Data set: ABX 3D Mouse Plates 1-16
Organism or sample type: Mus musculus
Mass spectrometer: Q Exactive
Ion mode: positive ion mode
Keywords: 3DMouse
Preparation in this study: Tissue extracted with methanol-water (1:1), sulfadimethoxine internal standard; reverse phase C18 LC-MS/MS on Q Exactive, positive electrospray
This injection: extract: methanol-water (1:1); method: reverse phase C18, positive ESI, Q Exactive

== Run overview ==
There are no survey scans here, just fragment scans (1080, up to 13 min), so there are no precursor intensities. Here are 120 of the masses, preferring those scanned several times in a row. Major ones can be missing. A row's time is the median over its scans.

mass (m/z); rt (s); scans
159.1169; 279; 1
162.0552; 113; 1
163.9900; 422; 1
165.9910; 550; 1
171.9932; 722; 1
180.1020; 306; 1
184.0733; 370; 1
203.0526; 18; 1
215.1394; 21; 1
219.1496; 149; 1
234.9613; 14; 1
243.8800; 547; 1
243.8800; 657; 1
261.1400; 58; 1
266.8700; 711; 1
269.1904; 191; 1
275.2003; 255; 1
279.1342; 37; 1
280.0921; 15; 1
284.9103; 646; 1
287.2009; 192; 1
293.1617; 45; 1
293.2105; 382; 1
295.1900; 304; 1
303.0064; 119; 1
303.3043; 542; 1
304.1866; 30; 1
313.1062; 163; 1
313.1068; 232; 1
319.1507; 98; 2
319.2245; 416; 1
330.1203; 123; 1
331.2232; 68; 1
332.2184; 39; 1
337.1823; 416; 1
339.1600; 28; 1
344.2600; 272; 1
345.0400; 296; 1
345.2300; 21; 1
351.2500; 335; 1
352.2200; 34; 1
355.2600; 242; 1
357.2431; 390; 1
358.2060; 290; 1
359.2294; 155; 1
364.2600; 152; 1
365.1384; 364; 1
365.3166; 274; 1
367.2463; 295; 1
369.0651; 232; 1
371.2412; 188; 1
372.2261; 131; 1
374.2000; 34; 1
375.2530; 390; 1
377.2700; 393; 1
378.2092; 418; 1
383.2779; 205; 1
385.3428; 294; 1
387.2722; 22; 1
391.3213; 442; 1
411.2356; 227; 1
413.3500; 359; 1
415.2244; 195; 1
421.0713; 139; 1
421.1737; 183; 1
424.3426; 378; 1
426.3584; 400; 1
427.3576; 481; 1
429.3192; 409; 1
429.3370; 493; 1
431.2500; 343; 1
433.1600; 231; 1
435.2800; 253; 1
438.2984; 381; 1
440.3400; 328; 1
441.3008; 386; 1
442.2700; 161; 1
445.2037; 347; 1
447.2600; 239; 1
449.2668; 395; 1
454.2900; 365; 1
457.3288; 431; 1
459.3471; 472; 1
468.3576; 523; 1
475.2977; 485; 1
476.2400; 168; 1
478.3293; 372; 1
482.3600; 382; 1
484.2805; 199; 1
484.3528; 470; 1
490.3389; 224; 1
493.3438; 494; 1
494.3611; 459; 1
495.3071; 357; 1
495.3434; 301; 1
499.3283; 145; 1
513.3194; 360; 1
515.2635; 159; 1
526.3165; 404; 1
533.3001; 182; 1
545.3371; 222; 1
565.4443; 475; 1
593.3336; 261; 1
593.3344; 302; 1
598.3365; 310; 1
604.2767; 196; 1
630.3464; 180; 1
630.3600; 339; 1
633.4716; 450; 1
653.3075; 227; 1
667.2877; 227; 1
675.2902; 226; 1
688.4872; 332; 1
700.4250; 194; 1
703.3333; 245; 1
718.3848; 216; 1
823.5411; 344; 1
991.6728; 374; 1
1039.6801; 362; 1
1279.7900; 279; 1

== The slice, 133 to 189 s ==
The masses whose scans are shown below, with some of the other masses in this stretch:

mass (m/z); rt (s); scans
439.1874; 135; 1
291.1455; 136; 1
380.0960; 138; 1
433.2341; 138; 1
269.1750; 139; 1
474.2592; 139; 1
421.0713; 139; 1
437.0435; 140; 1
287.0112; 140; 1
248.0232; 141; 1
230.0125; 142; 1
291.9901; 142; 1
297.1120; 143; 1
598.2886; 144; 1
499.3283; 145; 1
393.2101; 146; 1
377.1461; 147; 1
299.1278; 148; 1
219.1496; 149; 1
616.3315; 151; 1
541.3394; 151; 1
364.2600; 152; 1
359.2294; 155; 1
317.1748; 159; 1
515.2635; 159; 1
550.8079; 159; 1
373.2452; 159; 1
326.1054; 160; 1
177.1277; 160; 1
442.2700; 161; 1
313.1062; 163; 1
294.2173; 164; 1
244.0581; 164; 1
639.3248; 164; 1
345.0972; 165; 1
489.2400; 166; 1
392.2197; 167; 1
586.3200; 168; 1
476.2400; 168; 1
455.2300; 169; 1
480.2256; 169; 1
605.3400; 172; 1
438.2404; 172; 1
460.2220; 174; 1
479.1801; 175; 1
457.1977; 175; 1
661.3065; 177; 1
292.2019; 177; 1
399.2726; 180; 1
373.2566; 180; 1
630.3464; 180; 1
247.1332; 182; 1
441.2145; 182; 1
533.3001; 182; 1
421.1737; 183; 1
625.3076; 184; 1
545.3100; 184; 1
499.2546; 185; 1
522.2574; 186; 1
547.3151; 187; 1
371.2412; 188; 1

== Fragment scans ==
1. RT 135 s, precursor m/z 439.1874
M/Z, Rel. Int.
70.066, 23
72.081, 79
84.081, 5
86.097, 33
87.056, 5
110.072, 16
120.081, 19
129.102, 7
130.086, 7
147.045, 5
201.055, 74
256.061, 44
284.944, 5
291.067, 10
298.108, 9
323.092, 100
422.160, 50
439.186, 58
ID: Ion C24H27N2O6+, likely [M+H]+ of C24H26N2O6; structure open.
Peak assignments: 70.066 = C4H8N+; 72.081 = C4H10N+; 84.081 = C5H10N+; 86.097 = C5H12N+; 87.056 = C3H7N2O+; 120.081 = C8H10N+; 129.102 = C6H13N2O+; 130.086 = C6H12NO2+; 147.045 = C9H7O2+; 201.055 = C12H9O3+; 256.061 = C14H10NO4+; 291.067 = C18H11O4+; 298.108 = C17H16NO4+; 323.092 = C19H15O5+; 422.160 = C24H24NO6+; 439.186 = precursor

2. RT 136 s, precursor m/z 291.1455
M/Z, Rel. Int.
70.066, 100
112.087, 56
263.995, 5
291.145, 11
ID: Formula candidates: C14H19N4O3+, score 0.74. Top candidate: [M+H]+ of C14H18N4O3. If C14H19N4O3+: peaks explained: 112.087 C5H10N3+, 70.066 C4H8N+. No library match.

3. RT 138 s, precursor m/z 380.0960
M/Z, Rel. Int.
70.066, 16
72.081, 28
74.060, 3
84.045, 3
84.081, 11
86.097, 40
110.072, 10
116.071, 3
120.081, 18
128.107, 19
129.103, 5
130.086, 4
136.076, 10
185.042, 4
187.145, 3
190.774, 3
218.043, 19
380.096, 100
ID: Losses from the precursor: C6H10O5 to 218.043. Fragments with one fitting formula: 136.076 C8H10NO+, 129.103 C6H13N2O+, 120.081 C8H10N+, 116.071 C5H10NO2+, 110.072 C5H8N3+, 86.097 C5H12N+, 84.081 C5H10N+, 84.045 C4H6NO+, 74.060 C3H8NO+, 72.081 C4H10N+, 70.066 C4H8N+. Possible markers: 136.076 (tyrosine immonium), 120.081 (phenylalanine immonium), 110.072 (histidine immonium). Formula: undetermined. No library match.

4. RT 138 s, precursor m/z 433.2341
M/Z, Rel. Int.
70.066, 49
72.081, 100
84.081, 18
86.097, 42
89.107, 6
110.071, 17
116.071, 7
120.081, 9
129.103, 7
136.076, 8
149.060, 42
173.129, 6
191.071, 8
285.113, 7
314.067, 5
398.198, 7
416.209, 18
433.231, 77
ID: Losses from the precursor: NH3 to 416.209. Formula candidates: C23H33N2O6+, score 0.85. If C23H33N2O6+: assigned ions: 416.209 C23H30NO6+, 398.198 C23H28NO5+, 285.113 C17H17O4+, 191.071 C11H11O3+, 173.129 C8H17N2O2+, 149.060 C9H9O2+, 136.076 C8H10NO+, 129.103 C6H13N2O+, 120.081 C8H10N+, 116.071 C5H10NO2+, 89.107 C4H13N2+, 86.097 C5H12N+, 84.081 C5H10N+, 72.081 C4H10N+, 70.066 C4H8N+. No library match.

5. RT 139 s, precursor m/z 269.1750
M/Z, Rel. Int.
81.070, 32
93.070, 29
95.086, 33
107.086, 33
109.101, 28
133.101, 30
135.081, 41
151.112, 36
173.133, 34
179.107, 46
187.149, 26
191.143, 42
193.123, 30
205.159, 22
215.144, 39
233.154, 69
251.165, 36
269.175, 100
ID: Losses from the precursor: H2O to 251.165, 2 H2O to 233.154, 3 H2O to 215.144, CH2O2 + H2O to 205.159. Fragments with one fitting formula: 151.112 C10H15O+, 135.081 C9H11O+, 133.101 C10H13+, 109.101 C8H13+, 107.086 C8H11+, 95.086 C7H11+, 93.070 C7H9+, 81.070 C6H9+. Formula: undetermined. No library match.

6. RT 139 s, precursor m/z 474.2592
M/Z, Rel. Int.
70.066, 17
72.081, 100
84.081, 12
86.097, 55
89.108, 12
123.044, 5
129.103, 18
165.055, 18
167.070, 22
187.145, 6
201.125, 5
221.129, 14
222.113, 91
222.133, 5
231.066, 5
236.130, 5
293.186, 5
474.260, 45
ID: Likely Di-dihydrocaffeoyl spermidine, O=C(CCc1ccc(O)c(O)c1)NCCCCNCCCNC(=O)CCc1ccc(O)c(O)c1 or a close isomer (C25H35N3O6, [M+H]+).
Peak assignments: 70.066 = C4H8N+; 72.081 = C4H10N+; 84.081 = C5H10N+; 86.097 = C5H12N+; 89.108 = C4H13N2+; 123.044 = C7H7O2+; 129.103 = C6H13N2O+; 165.055 = C9H9O3+; 167.070 = C9H11O3+; 187.145 = C9H19N2O2+; 201.125 = C9H17N2O3+; 221.129 = C12H17N2O2+; 222.113 = C12H16NO3+; 231.066 = C13H11O4+; 236.130 = C13H18NO3+; 293.186 = C16H25N2O3+; 474.260 = precursor
Ranked candidates for C25H35N3O6 [M+H]+: Di-dihydrocaffeoyl spermidine, O=C(CCc1ccc(O)c(O)c1)NCCCCNCCCNC(=O)CCc1ccc(O)c(O)c1 0.49; NCCCNCCCCN(C(=O)CCc1ccc(O)c(O)c1)C(=O)CCc1ccc(O)c(O)c1 0.05; NCCCCN(CCCNC(=O)CCc1ccc(O)c(O)c1)C(=O)CCc1ccc(O)c(O)c1 0.04; NCCCN(CCCCNC(=O)CCc1ccc(O)c(O)c1)C(=O)CCc1ccc(O)c(O)c1 0.03; not listed 0.39

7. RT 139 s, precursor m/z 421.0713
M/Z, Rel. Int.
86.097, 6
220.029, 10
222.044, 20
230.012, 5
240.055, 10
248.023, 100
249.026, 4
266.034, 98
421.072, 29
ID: Fragments with one fitting formula: 86.097 C5H12N+. Formula candidates: C18H17N2O8S+, score 0.43. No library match.

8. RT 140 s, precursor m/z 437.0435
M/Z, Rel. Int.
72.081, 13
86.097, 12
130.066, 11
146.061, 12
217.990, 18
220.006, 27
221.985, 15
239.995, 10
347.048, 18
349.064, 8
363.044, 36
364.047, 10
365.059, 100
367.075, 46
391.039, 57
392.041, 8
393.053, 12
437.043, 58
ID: Losses from the precursor: CO2 to 393.053, CH2O2 to 391.039, C2H2O3 to 363.044. Fragments with one fitting formula: 130.066 C9H8N+, 86.097 C5H12N+, 72.081 C4H10N+. Formula: undetermined. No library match.

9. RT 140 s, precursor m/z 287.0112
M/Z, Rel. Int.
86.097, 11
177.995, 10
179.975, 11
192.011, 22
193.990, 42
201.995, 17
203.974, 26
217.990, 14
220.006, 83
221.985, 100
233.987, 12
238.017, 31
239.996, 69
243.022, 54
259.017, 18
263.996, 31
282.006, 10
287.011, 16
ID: Reads as iron adduct ion (FeC12H11N2O3+).

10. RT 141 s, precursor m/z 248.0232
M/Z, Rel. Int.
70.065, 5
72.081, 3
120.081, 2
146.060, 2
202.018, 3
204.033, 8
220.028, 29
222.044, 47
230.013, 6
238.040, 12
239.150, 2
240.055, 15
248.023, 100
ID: Reads as calcium adduct ion (CaC10H10NO4+).

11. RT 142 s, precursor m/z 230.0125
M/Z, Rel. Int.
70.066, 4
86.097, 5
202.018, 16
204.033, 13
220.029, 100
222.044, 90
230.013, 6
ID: Losses from the precursor: CO to 202.018. Formula: undetermined. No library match.

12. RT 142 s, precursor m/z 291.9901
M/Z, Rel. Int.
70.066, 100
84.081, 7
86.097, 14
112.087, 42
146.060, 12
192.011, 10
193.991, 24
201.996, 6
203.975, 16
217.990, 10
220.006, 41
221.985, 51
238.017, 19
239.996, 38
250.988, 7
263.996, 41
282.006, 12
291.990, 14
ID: Reads as iron adduct ion (FeC11H10NO5+).

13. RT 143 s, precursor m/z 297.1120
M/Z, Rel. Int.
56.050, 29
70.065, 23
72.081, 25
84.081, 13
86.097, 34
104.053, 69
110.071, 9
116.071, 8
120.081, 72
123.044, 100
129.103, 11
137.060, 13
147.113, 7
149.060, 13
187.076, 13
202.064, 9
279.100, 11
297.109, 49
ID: Fragments with one fitting formula: 147.113 C6H15N2O2+, 129.103 C6H13N2O+, 120.081 C8H10N+, 116.071 C5H10NO2+, 110.071 C5H8N3+, 86.097 C5H12N+, 84.081 C5H10N+, 72.081 C4H10N+, 70.065 C4H8N+, 56.050 C3H6N+. Possible markers: 120.081 (phenylalanine immonium), 86.097 (leucine or isoleucine immonium), 70.065 (proline immonium). Formula candidates: C10H21N2O6S+, score 0.38; C11H17N6O2S+, score 0.32. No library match.

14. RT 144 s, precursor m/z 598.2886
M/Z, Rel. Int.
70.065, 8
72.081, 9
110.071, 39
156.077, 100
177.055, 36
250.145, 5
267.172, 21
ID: Fragments with one fitting formula: 156.077 C6H10N3O2+, 110.071 C5H8N3+, 72.081 C4H10N+, 70.065 C4H8N+. Possible markers: 110.071 (histidine immonium). Formula: undetermined. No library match.

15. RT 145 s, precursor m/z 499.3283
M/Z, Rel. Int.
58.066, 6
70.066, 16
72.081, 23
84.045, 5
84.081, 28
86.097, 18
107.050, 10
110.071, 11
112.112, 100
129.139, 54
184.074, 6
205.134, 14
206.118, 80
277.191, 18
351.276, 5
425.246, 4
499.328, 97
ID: Tentatively O=C(CCc1ccccc1O)NCCCNCCCCNCCCNC(=O)CCc1ccccc1O or a related isomer (C28H42N4O4, [M+H]+). Class: Phenols.
Peak assignments: 58.066 = C3H8N+; 70.066 = C4H8N+; 72.081 = C4H10N+; 84.045 = C4H6NO+; 84.081 = C5H10N+; 86.097 = C5H12N+; 107.050 = C7H7O+; 110.071 = C5H8N3+; 112.112 = C7H14N+; 129.139 = C7H17N2+; 205.134 = C12H17N2O+; 206.118 = C12H16NO2+; 277.191 = C16H25N2O2+; 351.276 = C19H35N4O2+; 425.246 = C25H33N2O4+; 499.328 = precursor
Ranked candidates for C28H42N4O4 [M+H]+: O=C(CCc1ccccc1O)NCCCNCCCCNCCCNC(=O)CCc1ccccc1O 0.17; NCCCNCCCCN(CCCNC(=O)CCc1ccc(O)cc1)C(=O)CCc1ccc(O)cc1 (in silico) 0.07; O=C(CCc1ccc(O)cc1)NCCCNCCCCNCCCNC(=O)CCc1ccc(O)cc1 0.04; not listed 0.72

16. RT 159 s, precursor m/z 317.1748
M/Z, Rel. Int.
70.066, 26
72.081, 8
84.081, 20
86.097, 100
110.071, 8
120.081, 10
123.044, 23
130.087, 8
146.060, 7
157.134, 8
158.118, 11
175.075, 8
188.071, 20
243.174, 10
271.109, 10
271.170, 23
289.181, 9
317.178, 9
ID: Losses from the precursor: CH2O2 to 271.170. Fragments with one fitting formula: 158.118 C8H16NO2+, 157.134 C8H17N2O+, 130.087 C6H12NO2+, 123.044 C7H7O2+, 120.081 C8H10N+, 110.071 C5H8N3+, 86.097 C5H12N+, 84.081 C5H10N+, 72.081 C4H10N+, 70.066 C4H8N+. Possible markers: 86.097 (leucine or isoleucine immonium), 84.081 (lysine or pipecolate immonium), 70.066 (proline immonium). Formula: undetermined. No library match.

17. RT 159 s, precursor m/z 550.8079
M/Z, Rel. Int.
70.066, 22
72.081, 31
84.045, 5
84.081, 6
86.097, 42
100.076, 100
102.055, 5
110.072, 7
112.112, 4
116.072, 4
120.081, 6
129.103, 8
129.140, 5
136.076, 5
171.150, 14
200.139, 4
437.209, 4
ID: Fragments with one fitting formula: 171.150 C9H19N2O+, 136.076 C8H10NO+, 129.103 C6H13N2O+, 120.081 C8H10N+, 110.072 C5H8N3+, 100.076 C5H10NO+, 86.097 C5H12N+, 84.081 C5H10N+, 72.081 C4H10N+, 70.066 C4H8N+. Possible markers: 86.097 (leucine or isoleucine immonium), 70.066 (proline immonium). Formula: undetermined. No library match.

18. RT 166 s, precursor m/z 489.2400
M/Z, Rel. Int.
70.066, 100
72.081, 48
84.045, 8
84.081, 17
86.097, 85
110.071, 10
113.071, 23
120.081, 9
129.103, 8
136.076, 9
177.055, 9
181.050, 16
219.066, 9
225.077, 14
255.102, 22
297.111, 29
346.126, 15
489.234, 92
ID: Fragments with one fitting formula: 136.076 C8H10NO+, 129.103 C6H13N2O+, 120.081 C8H10N+, 113.071 C5H9N2O+, 110.071 C5H8N3+, 86.097 C5H12N+, 84.081 C5H10N+, 84.045 C4H6NO+, 72.081 C4H10N+, 70.066 C4H8N+. Possible markers: 86.097 (leucine or isoleucine immonium), 84.081 (lysine or pipecolate immonium), 70.066 (proline immonium). Formula: undetermined. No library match.

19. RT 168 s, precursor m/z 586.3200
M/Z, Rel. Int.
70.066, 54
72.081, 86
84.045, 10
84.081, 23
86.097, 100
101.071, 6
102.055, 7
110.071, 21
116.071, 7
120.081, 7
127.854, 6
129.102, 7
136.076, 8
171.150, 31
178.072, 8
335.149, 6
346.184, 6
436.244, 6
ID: Tentative composition C25H44N7O9+. This spectrum alone may not be enough to confirm it.
Peak assignments: 70.066 = C4H8N+; 72.081 = C4H10N+; 84.045 = C4H6NO+; 84.081 = C5H10N+; 86.097 = C5H12N+; 101.071 = C4H9N2O+; 102.055 = C4H8NO2+; 110.071 = C5H8N3+; 116.071 = C5H10NO2+; 120.081 = C8H10N+; 129.102 = C6H13N2O+; 136.076 = C8H10NO+; 171.150 = C9H19N2O+; 178.072 = C6H12NO5+

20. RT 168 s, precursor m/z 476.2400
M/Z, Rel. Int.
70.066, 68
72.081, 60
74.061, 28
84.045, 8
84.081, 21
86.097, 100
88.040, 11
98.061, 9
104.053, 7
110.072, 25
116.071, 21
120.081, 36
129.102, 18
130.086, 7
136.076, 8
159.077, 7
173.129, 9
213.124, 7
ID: Tentative composition C24H34N3O7+. This ion alone may not settle the call.
Peak assignments: 70.066 = C4H8N+; 72.081 = C4H10N+; 74.061 = C3H8NO+; 84.045 = C4H6NO+; 84.081 = C5H10N+; 86.097 = C5H12N+; 88.040 = C3H6NO2+; 98.061 = C5H8NO+; 110.072 = C5H8N3+; 116.071 = C5H10NO2+; 120.081 = C8H10N+; 129.102 = C6H13N2O+; 130.086 = C6H12NO2+; 136.076 = C8H10NO+; 159.077 = C6H11N2O3+; 173.129 = C8H17N2O2+; 213.124 = C10H17N2O3+

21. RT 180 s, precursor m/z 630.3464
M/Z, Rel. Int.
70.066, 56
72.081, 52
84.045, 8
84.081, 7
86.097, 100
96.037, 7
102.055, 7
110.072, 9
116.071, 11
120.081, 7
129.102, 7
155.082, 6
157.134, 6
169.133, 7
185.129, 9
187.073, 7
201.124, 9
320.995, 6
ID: Tentative composition C27H48N7O10+. This spectrum alone may not be enough to confirm it.
Peak assignments: 70.066 = C4H8N+; 72.081 = C4H10N+; 84.045 = C4H6NO+; 84.081 = C5H10N+; 86.097 = C5H12N+; 102.055 = C4H8NO2+; 110.072 = C5H8N3+; 116.071 = C5H10NO2+; 120.081 = C8H10N+; 129.102 = C6H13N2O+; 155.082 = C7H11N2O2+; 157.134 = C8H17N2O+; 185.129 = C9H17N2O2+; 187.073 = C8H7N6+; 201.124 = C9H17N2O3+

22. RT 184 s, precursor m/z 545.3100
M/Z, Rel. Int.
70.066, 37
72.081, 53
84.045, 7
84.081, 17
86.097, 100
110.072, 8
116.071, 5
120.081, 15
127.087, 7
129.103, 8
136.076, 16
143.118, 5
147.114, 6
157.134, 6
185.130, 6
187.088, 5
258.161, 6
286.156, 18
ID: Ion C27H41N6O6+, likely [M+H]+ of C27H40N6O6; structure open. Class: Polypeptides. This scan alone may not settle the call.
Peak assignments: 70.066 = C4H8N+; 72.081 = C4H10N+; 84.045 = C4H6NO+; 84.081 = C5H10N+; 86.097 = C5H12N+; 110.072 = C5H8N3+; 116.071 = C5H10NO2+; 120.081 = C8H10N+; 127.087 = C6H11N2O+; 129.103 = C6H13N2O+; 136.076 = C8H10NO+; 143.118 = C7H15N2O+; 147.114 = C6H15N2O2+; 157.134 = C8H17N2O+; 185.130 = C9H17N2O2+; 187.088 = C11H11N2O+; 258.161 = C15H20N3O+; 286.156 = C16H20N3O2+

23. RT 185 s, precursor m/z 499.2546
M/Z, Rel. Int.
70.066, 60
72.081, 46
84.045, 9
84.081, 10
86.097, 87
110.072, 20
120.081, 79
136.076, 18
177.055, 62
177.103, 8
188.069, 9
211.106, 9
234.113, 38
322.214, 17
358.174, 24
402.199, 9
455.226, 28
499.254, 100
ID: Ion C24H36N4NaO6+, likely [M+Na]+ of C24H36N4O6; structure open. This scan alone may not settle the call.
Peak assignments: 70.066 = C4H8N+; 72.081 = C4H10N+; 84.045 = C4H6NO+; 84.081 = C5H10N+; 86.097 = C5H12N+; 110.072 = C5H8N3+; 120.081 = C8H10N+; 136.076 = C8H10NO+; 177.055 = C10H9O3+; 177.103 = C10H13N2O+; 188.069 = C9H11NNaO2+; 211.106 = C8H16N2NaO3+; 234.113 = C13H16NO3+; 358.174 = C17H25N3NaO4+; 402.199 = C19H29N3NaO5+; 455.226 = C22H32N4NaO5+; 499.254 = precursor
Ranked candidates for C24H36N4O6 [M+Na]+: CCC(C)C(N)C(=O)NC(C(=O)NC(Cc1ccccc1)C(=O)N1CCCC1C(=O)O)C(C)O (in silico) 0.08; CCC(C)C(NC(=O)C(N)C(C)O)C(=O)NC(Cc1ccccc1)C(=O)N1CCCC1C(=O)O (in silico) 0.03; not listed 0.89

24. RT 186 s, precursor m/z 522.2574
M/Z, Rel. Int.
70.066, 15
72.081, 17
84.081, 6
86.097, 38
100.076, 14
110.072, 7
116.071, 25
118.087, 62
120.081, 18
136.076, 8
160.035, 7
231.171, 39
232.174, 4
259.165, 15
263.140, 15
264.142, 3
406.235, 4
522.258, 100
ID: Fragments with one fitting formula: 136.076 C8H10NO+, 120.081 C8H10N+, 118.087 C5H12NO2+, 116.071 C5H10NO2+, 110.072 C5H8N3+, 86.097 C5H12N+, 84.081 C5H10N+, 72.081 C4H10N+, 70.066 C4H8N+. Possible markers: 120.081 (phenylalanine immonium), 86.097 (leucine or isoleucine immonium), 70.066 (proline immonium). Formula: undetermined. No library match.

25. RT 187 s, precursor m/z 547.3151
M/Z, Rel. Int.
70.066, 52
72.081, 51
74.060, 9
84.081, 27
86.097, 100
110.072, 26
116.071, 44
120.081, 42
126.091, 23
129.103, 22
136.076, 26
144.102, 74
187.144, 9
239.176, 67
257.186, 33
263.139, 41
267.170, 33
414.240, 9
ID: Fragments with one fitting formula: 144.102 C7H14NO2+, 136.076 C8H10NO+, 129.103 C6H13N2O+, 120.081 C8H10N+, 116.071 C5H10NO2+, 110.072 C5H8N3+, 86.097 C5H12N+, 84.081 C5H10N+, 74.060 C3H8NO+, 72.081 C4H10N+, 70.066 C4H8N+. Possible markers: 136.076 (tyrosine immonium), 120.081 (phenylalanine immonium), 110.072 (histidine immonium). Formula: undetermined. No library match.

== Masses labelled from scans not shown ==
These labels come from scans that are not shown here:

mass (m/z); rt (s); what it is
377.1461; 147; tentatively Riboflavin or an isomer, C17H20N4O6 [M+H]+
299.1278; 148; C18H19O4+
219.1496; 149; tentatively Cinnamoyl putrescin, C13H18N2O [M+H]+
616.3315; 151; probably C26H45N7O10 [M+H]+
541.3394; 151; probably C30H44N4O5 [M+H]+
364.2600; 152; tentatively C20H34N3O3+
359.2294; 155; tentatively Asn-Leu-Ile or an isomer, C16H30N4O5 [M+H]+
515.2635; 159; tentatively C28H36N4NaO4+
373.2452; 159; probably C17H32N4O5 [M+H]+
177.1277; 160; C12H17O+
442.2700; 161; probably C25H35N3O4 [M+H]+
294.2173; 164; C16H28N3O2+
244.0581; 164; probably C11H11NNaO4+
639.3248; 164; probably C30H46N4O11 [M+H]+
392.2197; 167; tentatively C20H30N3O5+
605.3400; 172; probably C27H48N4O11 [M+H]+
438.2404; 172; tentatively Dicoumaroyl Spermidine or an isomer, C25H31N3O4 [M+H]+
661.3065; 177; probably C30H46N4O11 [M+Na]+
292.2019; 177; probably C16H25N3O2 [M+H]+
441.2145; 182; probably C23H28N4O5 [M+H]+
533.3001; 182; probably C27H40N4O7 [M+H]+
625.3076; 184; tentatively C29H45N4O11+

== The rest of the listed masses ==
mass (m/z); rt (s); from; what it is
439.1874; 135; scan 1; probably C24H26N2O6 [M+H]+
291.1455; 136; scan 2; unassigned
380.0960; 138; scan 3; unassigned
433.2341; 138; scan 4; unassigned
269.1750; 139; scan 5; unassigned
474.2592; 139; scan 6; likely Di-dihydrocaffeoyl spermidine or an isomer, C25H35N3O6 [M+H]+
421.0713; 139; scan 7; unassigned
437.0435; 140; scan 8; unassigned
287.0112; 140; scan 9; probably an iron adduct ion
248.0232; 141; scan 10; probably a calcium adduct ion
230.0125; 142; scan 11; unassigned
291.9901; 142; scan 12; probably an iron adduct ion
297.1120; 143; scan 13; unassigned
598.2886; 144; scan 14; unassigned
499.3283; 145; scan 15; tentatively O=C(CCc1ccccc1O)NCCCNCCCCNCCCNC(=O)CCc1ccccc1O or an isomer, C28H42N4O4 [M+H]+
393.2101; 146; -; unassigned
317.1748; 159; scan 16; unassigned
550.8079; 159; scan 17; unassigned
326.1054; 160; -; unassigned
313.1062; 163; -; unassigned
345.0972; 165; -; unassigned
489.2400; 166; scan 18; unassigned
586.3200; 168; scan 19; tentatively C25H44N7O9+
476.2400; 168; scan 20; tentatively C24H34N3O7+
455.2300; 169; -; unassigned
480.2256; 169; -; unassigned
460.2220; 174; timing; probably [M+Na]+ of the molecule that gives 438.2404 (tentatively Dicoumaroyl Spermidine or an isomer)
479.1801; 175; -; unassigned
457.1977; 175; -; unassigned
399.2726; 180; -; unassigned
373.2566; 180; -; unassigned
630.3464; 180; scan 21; tentatively C27H48N7O10+
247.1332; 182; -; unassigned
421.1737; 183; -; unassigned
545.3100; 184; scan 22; probably C27H40N6O6 [M+H]+
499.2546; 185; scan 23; probably C24H36N4O6 [M+Na]+
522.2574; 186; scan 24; unassigned
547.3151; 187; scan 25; unassigned
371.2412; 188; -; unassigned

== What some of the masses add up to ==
- At 172 s, 2 masses probably come from one molecule, tentatively Dicoumaroyl Spermidine or an isomer (C25H31N3O4): 438.2404 [M+H]+ and 460.2220 [M+Na]+.